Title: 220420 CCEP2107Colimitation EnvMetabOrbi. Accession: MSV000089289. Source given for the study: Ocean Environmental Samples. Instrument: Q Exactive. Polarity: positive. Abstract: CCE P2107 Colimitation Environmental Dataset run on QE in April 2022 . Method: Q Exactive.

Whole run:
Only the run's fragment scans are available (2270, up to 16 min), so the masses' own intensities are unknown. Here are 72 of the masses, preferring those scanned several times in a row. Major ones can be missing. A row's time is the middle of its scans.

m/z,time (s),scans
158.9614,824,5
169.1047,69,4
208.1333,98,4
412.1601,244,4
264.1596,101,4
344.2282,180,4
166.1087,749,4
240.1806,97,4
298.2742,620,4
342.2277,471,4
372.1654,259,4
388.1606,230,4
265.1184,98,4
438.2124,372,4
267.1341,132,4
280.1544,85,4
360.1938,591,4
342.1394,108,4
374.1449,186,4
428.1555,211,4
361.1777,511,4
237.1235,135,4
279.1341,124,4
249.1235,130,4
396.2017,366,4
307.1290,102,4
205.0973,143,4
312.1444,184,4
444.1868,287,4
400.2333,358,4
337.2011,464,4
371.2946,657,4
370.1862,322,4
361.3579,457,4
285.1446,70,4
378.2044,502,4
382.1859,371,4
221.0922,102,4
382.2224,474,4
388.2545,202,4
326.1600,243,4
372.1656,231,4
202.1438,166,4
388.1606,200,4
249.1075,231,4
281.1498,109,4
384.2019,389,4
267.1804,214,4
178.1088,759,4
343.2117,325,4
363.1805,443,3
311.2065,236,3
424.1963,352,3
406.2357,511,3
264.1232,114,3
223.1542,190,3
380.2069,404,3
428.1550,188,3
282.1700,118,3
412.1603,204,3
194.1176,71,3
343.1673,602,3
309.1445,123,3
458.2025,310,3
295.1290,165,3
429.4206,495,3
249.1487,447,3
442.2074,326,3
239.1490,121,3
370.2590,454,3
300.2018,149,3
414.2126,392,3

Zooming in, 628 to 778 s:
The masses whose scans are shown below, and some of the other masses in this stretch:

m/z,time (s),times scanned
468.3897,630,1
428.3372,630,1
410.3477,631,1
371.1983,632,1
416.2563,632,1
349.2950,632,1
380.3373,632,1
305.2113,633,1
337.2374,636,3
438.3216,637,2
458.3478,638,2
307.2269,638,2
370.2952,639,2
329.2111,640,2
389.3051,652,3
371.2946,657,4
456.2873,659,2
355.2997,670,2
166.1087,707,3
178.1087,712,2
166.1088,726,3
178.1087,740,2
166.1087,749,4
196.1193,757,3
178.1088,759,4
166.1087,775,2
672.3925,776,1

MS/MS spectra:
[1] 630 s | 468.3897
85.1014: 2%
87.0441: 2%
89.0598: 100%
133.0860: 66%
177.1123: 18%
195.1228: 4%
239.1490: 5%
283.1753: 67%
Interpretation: Likely formula C24H50O7 ([M+NH4]+, ion C24H54NO7+). Likely class: Organooxygen compounds.
Ranked candidates for C24H50O7 [M+NH4]+:
  0.29 Hexaethylene glycol monododecyl ether, CCCCCCCCCCCCOCCOCCOCCOCCOCCOCCO
  0.05 CCCCCCCCCCC(C)OCCOCCOCCOCCOCCOCCO (in silico)
  0.66 none of these
Fragment ions:
  195.1228 C8H19O5+
  239.1490 C10H23O6+
  283.1753 C12H27O7+

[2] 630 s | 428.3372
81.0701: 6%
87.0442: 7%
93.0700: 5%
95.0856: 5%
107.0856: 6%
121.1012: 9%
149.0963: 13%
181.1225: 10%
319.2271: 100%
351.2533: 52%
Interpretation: Best ion formula, uncertain: C24H46NO5+. This spectrum alone may not be enough to confirm it. Much of the strong signal is not assigned to this ion.

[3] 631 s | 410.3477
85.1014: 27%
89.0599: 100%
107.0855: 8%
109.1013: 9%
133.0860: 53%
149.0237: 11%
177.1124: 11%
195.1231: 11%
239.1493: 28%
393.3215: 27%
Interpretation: [M+NH4]+ of C21H44O6; a weak lead is 2-[2-[2-[2-(2-undecoxyethoxy)ethoxy]ethoxy]ethoxy]ethanol, CCCCCCCCCCCOCCOCCOCCOCCOCCO or something close to it.
Fragment ions:
  85.1014 C6H13+
  107.0855 C8H11+
  109.1013 C8H13+
  195.1231 C8H19O5+
  239.1493 C10H23O6+
  393.3215 C21H45O6+

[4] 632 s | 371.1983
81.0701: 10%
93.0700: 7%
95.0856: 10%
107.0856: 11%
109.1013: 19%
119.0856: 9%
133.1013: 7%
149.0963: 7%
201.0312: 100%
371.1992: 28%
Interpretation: Best ion formula, uncertain: C21H32KO3+. Another ion of the same compound would help confirm this.
Fragment ions:
  81.0701 C6H9+
  93.0700 C7H9+
  95.0856 C7H11+
  107.0856 C8H11+
  109.1013 C8H13+
  119.0856 C9H11+
  149.0963 C10H13O+
  201.0312 C10H10KO2+
  371.1992 C21H32KO3+ (precursor)

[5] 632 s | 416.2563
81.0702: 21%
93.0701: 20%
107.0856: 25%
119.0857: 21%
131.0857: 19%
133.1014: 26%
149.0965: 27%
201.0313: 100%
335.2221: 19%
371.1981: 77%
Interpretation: Neutral losses: C2H7N to 371.1981. Small ions: 149.0965 C10H13O+, 131.0857 C10H11+, 119.0857 C9H11+, 107.0856 C8H11+, 93.0701 C7H9+, 81.0702 C6H9+. Candidate ion formulas, none certain: C21H39NO5P+ 0.26.

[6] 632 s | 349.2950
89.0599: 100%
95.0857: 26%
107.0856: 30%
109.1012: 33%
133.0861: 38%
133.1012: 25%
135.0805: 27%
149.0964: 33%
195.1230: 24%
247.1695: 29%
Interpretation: Likely formula C19H40O5 ([M+H]+, ion C19H41O5+). This scan alone may not settle the call.
Ranked candidates for C19H40O5 [M+H]+:
  0.24 2-[2-[2-(2-undecoxyethoxy)ethoxy]ethoxy]ethanol, CCCCCCCCCCCOCCOCCOCCOCCO
  0.76 none of these
Fragment ions:
  95.0857 C7H11+
  107.0856 C8H11+
  109.1012 C8H13+
  135.0805 C9H11O+
  149.0964 C10H13O+
  195.1230 C8H19O5+

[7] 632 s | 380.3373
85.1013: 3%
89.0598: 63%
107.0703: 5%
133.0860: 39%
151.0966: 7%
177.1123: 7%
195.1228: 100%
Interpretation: [M+NH4]+ of C20H42O5; a weak lead is 3,6,9,12-Tetraoxatetracosan-1-ol, CCCCCCCCCCCCOCCOCCOCCOCCO or something close to it.
Fragment ions:
  107.0703 C4H11O3+
  151.0966 C6H15O4+
  195.1228 C8H19O5+

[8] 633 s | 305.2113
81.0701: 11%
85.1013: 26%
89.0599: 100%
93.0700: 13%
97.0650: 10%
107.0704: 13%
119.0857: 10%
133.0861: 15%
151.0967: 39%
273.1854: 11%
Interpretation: Likely formula C19H28O3 ([M+H]+, ion C19H29O3+).
Fragment ions:
  81.0701 C6H9+
  85.1013 C6H13+
  93.0700 C7H9+
  97.0650 C6H9O+
  107.0704 C4H11O3+
  119.0857 C9H11+
  273.1854 C18H25O2+

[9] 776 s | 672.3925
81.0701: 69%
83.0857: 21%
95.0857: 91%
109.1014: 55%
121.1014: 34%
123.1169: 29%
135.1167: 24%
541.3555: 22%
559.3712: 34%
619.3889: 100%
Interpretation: Small ions: 135.1167 C10H15+, 123.1169 C9H15+, 109.1014 C8H13+, 95.0857 C7H11+, 83.0857 C6H11+, 81.0701 C6H9+.

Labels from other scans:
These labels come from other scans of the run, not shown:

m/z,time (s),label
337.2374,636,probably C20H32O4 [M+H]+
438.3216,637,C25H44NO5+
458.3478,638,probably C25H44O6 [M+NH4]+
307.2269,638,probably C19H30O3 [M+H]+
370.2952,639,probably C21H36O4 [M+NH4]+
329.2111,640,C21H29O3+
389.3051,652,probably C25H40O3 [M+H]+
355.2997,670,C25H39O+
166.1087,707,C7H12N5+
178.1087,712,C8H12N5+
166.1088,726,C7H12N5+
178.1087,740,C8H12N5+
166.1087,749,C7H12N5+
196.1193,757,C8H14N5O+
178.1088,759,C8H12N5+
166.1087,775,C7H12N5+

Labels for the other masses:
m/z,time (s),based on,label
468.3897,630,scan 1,"probably C24H50O7 [M+NH4]+, in a PEG-type series, so probably a contaminant"
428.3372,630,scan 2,tentatively C24H46NO5+ (the spectrum may be mixed)
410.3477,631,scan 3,"tentatively 2-[2-[2-[2-(2-undecoxyethoxy)ethoxy]ethoxy]ethoxy]ethanol or an isomer, C21H44O6 [M+NH4]+, usually a lab contaminant"
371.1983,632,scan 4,tentatively C21H32KO3+
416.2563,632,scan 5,unlabelled
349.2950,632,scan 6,probably C19H40O5 [M+H]+
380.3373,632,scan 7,"tentatively 3,6,9,12-Tetraoxatetracosan-1-ol or an isomer, C20H42O5 [M+NH4]+, usually a lab contaminant"
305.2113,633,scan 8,probably C19H28O3 [M+H]+
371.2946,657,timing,probably [M+H-H2O]+ of the molecule that gives 389.3051 (C25H40O3)
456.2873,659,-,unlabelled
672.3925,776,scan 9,unlabelled

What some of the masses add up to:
- At 652 s, 2 masses probably come from one molecule, C25H40O3: 389.3051 [M+H]+ and 371.2946 [M+H-H2O]+.